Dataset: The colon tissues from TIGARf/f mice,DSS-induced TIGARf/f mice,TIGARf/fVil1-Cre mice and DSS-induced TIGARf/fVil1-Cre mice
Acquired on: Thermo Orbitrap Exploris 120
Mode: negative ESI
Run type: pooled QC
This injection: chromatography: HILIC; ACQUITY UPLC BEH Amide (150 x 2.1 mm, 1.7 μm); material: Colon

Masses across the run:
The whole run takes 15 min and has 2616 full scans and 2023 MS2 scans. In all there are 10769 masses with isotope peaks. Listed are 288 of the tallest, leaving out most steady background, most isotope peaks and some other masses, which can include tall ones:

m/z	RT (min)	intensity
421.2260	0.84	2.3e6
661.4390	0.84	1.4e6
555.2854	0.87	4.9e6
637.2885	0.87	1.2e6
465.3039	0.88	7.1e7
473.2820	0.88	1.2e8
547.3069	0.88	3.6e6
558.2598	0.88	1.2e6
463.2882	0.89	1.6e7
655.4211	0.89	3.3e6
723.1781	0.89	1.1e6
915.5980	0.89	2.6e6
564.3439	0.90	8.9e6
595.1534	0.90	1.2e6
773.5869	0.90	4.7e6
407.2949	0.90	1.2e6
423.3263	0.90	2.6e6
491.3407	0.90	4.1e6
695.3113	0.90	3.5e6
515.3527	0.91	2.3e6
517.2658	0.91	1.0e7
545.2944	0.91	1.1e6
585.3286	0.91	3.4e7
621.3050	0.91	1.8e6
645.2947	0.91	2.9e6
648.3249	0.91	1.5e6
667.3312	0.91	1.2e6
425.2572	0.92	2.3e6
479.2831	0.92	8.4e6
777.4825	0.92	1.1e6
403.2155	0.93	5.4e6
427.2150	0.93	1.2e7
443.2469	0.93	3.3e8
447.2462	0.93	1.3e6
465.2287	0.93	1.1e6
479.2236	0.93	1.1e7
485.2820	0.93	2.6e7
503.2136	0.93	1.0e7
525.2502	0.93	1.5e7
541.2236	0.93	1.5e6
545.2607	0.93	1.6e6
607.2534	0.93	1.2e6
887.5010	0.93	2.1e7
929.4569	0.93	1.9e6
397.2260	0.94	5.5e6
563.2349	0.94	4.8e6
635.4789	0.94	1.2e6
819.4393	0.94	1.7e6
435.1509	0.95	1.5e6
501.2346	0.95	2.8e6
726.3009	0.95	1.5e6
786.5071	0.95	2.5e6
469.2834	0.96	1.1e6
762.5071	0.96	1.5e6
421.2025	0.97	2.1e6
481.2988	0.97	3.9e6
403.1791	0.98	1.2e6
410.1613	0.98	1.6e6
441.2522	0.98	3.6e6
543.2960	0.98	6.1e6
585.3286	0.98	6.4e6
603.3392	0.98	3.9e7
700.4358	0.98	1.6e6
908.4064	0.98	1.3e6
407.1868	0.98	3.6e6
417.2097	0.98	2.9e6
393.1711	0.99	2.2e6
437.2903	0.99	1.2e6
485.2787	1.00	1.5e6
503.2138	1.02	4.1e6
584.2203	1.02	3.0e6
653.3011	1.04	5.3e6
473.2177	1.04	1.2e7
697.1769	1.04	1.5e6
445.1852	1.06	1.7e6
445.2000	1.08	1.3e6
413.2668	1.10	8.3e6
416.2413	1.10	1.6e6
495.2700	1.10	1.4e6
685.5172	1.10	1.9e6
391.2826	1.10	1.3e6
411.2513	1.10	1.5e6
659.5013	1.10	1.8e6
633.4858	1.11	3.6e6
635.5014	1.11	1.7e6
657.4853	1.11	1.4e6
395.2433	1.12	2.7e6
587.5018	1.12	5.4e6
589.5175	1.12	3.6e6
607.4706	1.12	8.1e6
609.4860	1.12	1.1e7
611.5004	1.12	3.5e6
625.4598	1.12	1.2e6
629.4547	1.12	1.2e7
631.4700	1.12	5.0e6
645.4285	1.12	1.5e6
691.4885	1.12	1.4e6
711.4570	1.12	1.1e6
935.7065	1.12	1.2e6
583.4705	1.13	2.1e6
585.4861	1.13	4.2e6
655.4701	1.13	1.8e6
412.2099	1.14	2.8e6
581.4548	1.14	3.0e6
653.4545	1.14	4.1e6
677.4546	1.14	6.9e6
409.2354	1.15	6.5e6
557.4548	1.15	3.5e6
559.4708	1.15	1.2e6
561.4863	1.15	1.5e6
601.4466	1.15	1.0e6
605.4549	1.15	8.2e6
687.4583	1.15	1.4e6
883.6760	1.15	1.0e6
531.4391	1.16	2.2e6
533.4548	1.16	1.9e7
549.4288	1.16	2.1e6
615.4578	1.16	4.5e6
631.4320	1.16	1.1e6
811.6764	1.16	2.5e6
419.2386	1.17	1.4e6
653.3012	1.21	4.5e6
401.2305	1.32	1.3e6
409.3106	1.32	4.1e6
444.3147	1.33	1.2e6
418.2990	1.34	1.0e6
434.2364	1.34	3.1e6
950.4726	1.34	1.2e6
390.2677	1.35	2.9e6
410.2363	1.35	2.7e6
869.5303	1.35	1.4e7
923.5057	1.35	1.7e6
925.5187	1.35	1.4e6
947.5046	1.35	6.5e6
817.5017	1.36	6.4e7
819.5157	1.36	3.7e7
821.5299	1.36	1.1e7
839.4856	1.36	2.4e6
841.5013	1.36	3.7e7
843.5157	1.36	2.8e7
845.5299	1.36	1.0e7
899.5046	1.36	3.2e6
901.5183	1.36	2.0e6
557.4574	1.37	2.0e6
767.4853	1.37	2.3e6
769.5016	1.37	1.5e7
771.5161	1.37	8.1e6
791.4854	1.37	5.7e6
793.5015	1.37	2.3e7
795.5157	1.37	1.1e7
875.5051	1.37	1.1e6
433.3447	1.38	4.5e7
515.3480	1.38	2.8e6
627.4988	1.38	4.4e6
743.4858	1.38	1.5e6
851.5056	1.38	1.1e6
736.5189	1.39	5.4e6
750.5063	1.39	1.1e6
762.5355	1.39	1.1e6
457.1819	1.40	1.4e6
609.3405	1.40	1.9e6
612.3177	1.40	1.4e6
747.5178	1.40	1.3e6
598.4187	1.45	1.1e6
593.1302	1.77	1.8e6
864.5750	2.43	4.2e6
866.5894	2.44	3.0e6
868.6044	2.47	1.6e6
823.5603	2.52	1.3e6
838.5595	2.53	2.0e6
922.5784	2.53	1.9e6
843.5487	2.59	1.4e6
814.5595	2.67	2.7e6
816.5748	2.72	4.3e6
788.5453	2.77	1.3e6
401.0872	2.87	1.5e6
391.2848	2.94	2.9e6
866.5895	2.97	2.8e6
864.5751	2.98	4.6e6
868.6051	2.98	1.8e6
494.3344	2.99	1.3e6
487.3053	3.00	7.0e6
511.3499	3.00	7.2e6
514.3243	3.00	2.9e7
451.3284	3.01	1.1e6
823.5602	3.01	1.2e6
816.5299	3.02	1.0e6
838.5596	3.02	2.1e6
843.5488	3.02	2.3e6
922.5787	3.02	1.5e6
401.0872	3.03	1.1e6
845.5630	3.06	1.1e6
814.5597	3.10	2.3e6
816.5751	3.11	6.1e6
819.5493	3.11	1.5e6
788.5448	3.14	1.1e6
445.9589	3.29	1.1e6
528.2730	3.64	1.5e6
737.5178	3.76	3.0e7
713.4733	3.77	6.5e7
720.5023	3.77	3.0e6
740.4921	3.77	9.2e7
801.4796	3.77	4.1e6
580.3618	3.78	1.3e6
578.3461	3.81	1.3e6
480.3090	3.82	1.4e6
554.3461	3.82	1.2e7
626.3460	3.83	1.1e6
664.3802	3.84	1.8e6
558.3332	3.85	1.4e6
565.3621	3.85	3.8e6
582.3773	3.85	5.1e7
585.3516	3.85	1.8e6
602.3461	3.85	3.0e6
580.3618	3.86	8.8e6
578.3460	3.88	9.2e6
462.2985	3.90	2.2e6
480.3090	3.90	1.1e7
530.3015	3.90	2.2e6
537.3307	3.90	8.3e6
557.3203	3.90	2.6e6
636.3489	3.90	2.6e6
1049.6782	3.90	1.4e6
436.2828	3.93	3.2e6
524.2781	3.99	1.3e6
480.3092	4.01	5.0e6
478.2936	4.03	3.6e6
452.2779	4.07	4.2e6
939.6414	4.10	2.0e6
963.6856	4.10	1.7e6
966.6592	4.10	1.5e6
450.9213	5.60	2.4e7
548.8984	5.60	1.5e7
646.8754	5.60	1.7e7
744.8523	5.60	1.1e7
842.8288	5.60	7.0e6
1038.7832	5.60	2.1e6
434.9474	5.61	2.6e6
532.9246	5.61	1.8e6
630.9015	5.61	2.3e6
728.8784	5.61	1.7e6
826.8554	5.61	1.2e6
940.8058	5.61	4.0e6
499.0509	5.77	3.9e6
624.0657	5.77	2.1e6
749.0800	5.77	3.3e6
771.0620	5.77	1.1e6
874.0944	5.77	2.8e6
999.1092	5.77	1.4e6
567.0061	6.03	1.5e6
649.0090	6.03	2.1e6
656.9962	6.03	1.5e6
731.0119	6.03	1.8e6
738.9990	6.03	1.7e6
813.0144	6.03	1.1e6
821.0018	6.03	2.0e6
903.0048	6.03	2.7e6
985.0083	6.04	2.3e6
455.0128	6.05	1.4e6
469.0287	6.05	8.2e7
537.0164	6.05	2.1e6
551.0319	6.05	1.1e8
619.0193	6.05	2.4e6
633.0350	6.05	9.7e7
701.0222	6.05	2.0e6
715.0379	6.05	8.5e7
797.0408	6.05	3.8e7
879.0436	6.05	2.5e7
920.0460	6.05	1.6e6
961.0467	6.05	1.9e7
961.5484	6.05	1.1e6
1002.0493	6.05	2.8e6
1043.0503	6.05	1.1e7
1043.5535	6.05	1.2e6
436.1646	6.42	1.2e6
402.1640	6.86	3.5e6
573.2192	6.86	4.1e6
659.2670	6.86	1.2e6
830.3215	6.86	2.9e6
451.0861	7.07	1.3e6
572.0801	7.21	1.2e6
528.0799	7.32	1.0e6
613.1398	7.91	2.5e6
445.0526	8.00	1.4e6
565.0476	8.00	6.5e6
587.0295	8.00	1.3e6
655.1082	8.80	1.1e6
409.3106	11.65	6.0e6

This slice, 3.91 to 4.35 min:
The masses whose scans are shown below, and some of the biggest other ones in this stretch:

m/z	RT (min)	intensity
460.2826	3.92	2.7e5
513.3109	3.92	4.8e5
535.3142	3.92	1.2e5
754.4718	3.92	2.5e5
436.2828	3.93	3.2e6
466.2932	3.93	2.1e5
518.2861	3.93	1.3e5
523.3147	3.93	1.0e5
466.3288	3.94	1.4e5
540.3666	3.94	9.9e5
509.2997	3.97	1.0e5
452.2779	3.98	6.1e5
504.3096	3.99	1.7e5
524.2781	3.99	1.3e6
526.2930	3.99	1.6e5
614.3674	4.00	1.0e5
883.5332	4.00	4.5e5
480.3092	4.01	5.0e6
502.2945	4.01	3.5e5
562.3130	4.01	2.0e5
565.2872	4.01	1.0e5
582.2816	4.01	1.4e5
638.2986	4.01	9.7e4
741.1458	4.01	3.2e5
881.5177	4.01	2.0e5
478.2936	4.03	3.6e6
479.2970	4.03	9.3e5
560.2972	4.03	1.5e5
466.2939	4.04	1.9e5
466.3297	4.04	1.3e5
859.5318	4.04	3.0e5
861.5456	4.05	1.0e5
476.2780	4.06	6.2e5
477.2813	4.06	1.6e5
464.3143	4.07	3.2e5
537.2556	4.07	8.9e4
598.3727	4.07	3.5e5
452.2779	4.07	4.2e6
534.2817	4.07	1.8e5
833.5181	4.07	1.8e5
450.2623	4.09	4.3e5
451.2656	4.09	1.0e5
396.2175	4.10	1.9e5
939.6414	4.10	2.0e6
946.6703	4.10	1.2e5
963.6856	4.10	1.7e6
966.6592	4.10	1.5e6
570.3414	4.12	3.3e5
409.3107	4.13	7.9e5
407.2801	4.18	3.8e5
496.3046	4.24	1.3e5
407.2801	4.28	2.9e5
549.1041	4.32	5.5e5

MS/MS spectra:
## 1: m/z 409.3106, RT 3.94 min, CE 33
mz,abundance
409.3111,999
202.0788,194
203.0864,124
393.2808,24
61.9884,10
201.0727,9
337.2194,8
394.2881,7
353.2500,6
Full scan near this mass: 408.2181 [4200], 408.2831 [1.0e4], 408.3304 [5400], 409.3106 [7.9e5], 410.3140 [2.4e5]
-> C28H41O2-; most likely C28H42O2 as [M-H]-. No structure assigned.

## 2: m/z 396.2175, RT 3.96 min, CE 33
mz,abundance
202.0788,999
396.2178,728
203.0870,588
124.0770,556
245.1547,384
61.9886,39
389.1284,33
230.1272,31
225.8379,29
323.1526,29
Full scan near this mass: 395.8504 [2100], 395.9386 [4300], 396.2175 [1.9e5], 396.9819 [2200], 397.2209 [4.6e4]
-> Formula candidates: C24H30NO4-, score 0.84. Top candidate: [M-H]- of C24H31NO4. Under C24H30NO4-: fragment formulas: 245.1547 C16H21O2-, 124.0770 C7H10NO-.

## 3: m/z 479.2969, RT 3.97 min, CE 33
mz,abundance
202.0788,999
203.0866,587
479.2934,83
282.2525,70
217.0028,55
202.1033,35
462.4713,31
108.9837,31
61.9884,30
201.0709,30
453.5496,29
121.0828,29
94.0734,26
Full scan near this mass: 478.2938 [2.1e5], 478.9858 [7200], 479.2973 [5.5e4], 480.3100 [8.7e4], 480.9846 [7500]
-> Probably LPE 18:1, C23H46NO7P, as [M-H]-. What was isolated is the M+1 isotope of that ion. Confidence 0.90.

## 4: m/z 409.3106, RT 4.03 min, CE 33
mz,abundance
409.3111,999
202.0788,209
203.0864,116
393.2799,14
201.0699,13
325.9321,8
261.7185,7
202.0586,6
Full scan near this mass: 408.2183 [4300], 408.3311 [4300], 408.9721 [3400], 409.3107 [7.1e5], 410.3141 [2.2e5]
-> C28H41O2-; most likely C28H42O2 as [M-H]-. No structure assigned.

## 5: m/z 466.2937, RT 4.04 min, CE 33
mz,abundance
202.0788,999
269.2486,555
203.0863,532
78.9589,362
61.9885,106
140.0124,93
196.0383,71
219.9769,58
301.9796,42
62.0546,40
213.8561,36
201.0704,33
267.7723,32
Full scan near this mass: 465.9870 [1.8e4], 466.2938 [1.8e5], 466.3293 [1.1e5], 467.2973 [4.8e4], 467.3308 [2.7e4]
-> Lipid: LPE 17:0 (C22H46NO7P, [M-H]-).
Assigned peaks: 78.9589 = O3P-; 140.0124 = C2H7NO4P-; 196.0383 = C5H11NO5P-; 269.2486 = C17H33O2-

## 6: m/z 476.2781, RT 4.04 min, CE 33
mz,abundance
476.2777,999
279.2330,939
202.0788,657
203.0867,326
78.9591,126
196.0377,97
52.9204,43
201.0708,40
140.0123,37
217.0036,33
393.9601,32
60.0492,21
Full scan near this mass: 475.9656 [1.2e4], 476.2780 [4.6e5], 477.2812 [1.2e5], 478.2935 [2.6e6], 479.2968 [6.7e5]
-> Fragments are those of a lysophosphatidylethanolamine. Mass fits LPE 18:2, C23H44NO7P, as [M-H]-. The chain is known only by its carbons and double bonds.
Assigned peaks: 78.9591 = O3P-; 196.0377 = C5H11NO5P-; 279.2330 = C18H31O2-; 476.2777 = precursor

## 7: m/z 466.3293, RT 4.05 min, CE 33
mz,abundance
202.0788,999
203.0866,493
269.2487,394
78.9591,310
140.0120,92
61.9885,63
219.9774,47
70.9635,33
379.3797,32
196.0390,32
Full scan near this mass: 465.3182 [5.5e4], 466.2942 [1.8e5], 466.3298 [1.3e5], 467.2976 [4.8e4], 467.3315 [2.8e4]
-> Formula candidates: C23H49NO6P-, score 0.67. Top candidate: [M-H]- of C23H50NO6P. Under C23H49NO6P-: fragment formulas: 269.2487 C17H33O2-, 140.0120 C2H7NO4P-, 78.9591 O3P-. The spectrum may be mixed.

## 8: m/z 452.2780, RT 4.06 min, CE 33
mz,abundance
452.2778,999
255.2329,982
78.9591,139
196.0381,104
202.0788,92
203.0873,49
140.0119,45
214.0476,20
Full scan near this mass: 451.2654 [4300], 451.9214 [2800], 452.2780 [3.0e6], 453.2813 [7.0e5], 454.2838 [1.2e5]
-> Lipid: LPE 16:0 (C21H44NO7P, [M-H]-).
Assigned peaks: 78.9591 = O3P-; 140.0119 = C2H7NO4P-; 196.0381 = C5H11NO5P-; 255.2329 = C16H31O2-; 452.2778 = precursor

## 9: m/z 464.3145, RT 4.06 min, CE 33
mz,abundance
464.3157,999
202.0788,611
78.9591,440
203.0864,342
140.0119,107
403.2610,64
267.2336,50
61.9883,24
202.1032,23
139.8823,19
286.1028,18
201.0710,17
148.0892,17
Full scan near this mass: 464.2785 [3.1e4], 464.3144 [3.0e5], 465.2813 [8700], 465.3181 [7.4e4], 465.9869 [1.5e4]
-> C23H47NO6P-; most likely C23H48NO6P as [M-H]-. No structure assigned. Confidence 0.91.
Assigned peaks: 78.9591 = O3P-; 140.0119 = C2H7NO4P-; 267.2336 = C17H31O2-; 403.2610 = C21H40O5P-; 464.3157 = precursor

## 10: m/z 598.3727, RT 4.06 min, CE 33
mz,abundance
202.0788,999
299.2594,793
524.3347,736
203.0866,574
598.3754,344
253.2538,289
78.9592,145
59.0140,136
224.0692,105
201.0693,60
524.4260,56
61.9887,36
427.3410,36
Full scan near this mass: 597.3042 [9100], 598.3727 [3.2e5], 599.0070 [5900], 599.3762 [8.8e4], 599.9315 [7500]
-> Level 4: C28H57NO10P-.
Assigned peaks: 59.0140 = C2H3O2-; 78.9592 = O3P-; 224.0692 = C7H15NO5P-; 253.2538 = C17H33O-; 299.2594 = C18H35O3-; 524.3347 = C25H51NO8P-; 598.3754 = precursor

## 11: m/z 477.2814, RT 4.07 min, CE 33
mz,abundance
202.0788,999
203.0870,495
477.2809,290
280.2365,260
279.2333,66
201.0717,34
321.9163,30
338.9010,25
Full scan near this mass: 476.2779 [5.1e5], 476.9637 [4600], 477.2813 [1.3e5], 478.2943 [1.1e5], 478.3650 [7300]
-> Tentatively the lipid LPE 18:2 (C23H44NO7P, [M-H]-). What was isolated is the M+1 isotope of that ion. Confidence 0.61.

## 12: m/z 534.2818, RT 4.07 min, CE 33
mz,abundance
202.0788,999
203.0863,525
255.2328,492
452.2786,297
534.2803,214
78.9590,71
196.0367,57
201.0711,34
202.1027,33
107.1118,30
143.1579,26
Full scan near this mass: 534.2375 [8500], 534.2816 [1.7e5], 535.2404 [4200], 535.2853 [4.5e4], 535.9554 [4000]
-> Appears at about the same time as scan 8, and together they fit one molecule, C21H44NO7P, as [M-H]- there and [M-H+CH3COONa]- here. Going by this scan only: Formula candidates: C27H40N3O8-, score 0.60. Top candidate: [M-H]- of C27H41N3O8. Under C27H40N3O8-: fragments: 255.2328 C16H31O2-, 196.0367 C7H6N3O4-.

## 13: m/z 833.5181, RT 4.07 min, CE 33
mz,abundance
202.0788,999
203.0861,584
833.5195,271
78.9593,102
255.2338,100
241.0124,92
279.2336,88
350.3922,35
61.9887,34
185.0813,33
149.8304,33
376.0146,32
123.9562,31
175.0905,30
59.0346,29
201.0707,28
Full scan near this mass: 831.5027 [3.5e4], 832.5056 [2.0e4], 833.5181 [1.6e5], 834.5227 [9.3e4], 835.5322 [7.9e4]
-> Best ion formula, uncertain: C43H78O13P-. The call may need more than this one scan. Confidence 0.62.
Assigned peaks: 78.9593 = O3P-; 241.0124 = C6H10O8P-; 255.2338 = C16H31O2-; 279.2336 = C18H31O2-; 833.5195 = precursor

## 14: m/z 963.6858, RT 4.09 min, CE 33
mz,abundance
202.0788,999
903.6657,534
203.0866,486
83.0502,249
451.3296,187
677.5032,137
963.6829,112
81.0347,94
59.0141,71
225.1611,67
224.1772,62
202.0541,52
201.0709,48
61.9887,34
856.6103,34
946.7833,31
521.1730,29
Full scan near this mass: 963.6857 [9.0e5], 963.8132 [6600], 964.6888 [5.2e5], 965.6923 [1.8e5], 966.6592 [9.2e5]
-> Neutral losses: C2H4O2 to 903.6657. Small ions: 83.0502 C5H7O-, 81.0347 C5H5O-, 59.0141 C2H3O2-.

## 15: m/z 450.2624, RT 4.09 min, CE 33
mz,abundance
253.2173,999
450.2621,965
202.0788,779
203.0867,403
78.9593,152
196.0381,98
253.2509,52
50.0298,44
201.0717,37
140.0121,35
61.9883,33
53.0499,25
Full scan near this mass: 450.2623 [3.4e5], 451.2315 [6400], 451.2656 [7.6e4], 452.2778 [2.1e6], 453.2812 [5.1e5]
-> LPE 16:1, C21H42NO7P, [M-H]-; lysophosphatidylethanolamine by its class-specific fragments.
Assigned peaks: 78.9593 = O3P-; 196.0381 = C5H11NO5P-; 253.2173 = C16H29O2-; 450.2621 = precursor

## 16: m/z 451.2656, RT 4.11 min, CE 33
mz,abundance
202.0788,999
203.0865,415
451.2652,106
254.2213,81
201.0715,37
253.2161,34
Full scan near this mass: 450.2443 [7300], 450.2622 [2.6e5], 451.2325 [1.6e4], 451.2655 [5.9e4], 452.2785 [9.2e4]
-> Tentatively the lipid LPE 16:1 (C21H42NO7P, [M-H]-). What was isolated is the M+1 isotope of that ion. Confidence 0.57.

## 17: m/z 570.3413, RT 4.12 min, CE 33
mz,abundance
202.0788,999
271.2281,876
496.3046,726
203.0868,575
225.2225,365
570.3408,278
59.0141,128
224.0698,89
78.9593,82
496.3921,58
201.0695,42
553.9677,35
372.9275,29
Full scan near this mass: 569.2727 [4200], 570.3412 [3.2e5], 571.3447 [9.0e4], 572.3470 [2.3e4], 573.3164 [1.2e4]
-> Best ion formula, uncertain: C26H53NO10P-. This ion alone may not settle the call. Confidence 0.50.
Assigned peaks: 59.0141 = C2H3O2-; 78.9593 = O3P-; 224.0698 = C7H15NO5P-; 225.2225 = C15H29O-; 271.2281 = C16H31O3-; 496.3046 = C23H47NO8P-; 570.3408 = precursor

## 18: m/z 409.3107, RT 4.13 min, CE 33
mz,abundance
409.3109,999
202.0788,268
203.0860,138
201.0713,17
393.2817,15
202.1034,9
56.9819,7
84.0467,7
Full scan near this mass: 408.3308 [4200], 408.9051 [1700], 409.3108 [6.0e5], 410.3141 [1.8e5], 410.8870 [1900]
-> C28H41O2-; most likely C28H42O2 as [M-H]-. No structure assigned.

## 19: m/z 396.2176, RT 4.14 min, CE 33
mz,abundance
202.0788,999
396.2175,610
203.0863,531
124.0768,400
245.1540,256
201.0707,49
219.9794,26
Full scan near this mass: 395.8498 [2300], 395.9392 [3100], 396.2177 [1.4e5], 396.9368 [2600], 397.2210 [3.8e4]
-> Formula candidates: C24H30NO4-, score 0.89. Top candidate: [M-H]- of C24H31NO4. Under C24H30NO4-: peaks explained: 245.1540 C16H21O2-, 124.0768 C7H10NO-.

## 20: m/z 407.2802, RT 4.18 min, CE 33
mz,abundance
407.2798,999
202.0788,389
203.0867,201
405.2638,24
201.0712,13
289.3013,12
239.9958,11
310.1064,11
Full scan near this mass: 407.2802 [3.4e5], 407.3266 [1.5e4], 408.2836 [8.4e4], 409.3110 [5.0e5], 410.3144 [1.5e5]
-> Ion formula C24H39O5-; adduct and structure open.

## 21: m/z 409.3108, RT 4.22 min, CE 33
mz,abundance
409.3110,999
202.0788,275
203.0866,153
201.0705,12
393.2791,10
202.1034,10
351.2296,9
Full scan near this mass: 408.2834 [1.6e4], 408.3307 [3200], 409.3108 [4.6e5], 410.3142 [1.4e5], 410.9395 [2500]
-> C28H41O2-; most likely C28H42O2 as [M-H]-. No structure assigned.

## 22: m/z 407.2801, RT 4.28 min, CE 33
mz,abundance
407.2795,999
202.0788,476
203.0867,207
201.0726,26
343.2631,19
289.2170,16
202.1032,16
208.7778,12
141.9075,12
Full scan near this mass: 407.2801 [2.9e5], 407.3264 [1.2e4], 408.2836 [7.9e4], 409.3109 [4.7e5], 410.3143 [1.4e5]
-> Ion formula C24H39O5-; adduct and structure open.

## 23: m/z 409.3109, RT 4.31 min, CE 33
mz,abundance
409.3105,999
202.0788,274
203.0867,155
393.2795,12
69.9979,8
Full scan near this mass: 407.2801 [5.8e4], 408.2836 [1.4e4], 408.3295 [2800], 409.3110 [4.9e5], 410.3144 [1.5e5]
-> C28H41O2-; most likely C28H42O2 as [M-H]-. No structure assigned.

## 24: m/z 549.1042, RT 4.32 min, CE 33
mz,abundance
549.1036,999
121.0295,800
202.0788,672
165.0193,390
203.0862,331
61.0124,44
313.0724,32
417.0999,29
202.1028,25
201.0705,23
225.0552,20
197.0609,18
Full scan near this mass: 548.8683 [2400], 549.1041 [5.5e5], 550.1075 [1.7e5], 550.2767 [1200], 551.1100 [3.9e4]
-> Formula C28H22O12 ([M-H]-), rings plus double bonds: 18. No structure assigned.
Assigned peaks: 121.0295 = C7H5O2-; 165.0193 = C8H5O4-; 313.0724 = C17H13O6-; 549.1036 = precursor

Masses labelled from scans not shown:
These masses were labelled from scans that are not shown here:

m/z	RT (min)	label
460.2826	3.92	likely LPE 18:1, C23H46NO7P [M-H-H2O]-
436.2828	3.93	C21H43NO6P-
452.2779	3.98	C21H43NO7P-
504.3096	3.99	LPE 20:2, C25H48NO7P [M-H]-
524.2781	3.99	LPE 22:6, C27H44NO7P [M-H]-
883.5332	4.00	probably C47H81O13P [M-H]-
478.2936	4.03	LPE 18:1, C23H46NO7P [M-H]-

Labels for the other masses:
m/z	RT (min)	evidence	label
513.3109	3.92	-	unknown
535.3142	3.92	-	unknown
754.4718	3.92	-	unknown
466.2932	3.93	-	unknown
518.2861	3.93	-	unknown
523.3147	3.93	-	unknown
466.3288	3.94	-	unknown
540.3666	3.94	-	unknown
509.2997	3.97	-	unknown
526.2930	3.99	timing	probably [M+Na-2H]- of the molecule that gives 504.3096 (LPE 20:2)
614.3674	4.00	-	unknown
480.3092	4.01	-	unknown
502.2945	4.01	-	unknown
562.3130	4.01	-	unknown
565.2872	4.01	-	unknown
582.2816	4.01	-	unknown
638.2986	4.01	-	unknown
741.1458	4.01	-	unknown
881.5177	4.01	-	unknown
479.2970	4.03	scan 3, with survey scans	probably an isotope peak of 478.2936
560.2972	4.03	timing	probably [M-H+CH3COONa]- of the molecule that gives 478.2936 (LPE 18:1)
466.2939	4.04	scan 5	LPE 17:0, C22H46NO7P [M-H]-
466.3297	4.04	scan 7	unknown
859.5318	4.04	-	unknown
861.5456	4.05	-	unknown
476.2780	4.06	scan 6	LPE 18:2, C23H44NO7P [M-H]-
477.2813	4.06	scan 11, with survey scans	probably an isotope peak of 476.2780
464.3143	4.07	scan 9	probably C23H48NO6P [M-H]-
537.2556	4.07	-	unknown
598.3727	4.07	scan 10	C28H57NO10P-
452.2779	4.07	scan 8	LPE 16:0, C21H44NO7P [M-H]-
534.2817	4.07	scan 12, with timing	probably [M-H+CH3COONa]- of the molecule that gives 452.2779 (LPE 16:0)
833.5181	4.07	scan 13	tentatively C43H78O13P-
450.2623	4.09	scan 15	LPE 16:1, C21H42NO7P [M-H]-
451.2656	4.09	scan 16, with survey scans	probably an isotope peak of 450.2623
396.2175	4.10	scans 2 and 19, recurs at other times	unknown (perhaps background, or a peak's tail)
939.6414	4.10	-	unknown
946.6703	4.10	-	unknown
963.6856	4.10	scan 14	unknown
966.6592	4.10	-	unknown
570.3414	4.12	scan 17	tentatively C26H53NO10P-
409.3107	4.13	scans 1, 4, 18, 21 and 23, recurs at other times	probably C28H42O2 [M-H]- (perhaps background, or a peak's tail)
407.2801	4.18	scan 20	probably C24H39O5-
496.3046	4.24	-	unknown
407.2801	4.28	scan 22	probably C24H39O5-
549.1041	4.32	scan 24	probably C28H22O12 [M-H]-

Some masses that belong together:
- At 3.99 min, 2 masses probably come from one molecule, LPE 20:2 (C25H48NO7P): 504.3096 [M-H]- and 526.2930 [M+Na-2H]-.
- At 4.03 min, 2 masses probably come from one molecule, LPE 18:1 (C23H46NO7P): 478.2936 [M-H]- and 560.2972 [M-H+CH3COONa]-.
- At 4.07 min, 2 masses probably come from one molecule, LPE 16:0 (C21H44NO7P): 452.2779 [M-H]- and 534.2817 [M-H+CH3COONa]-.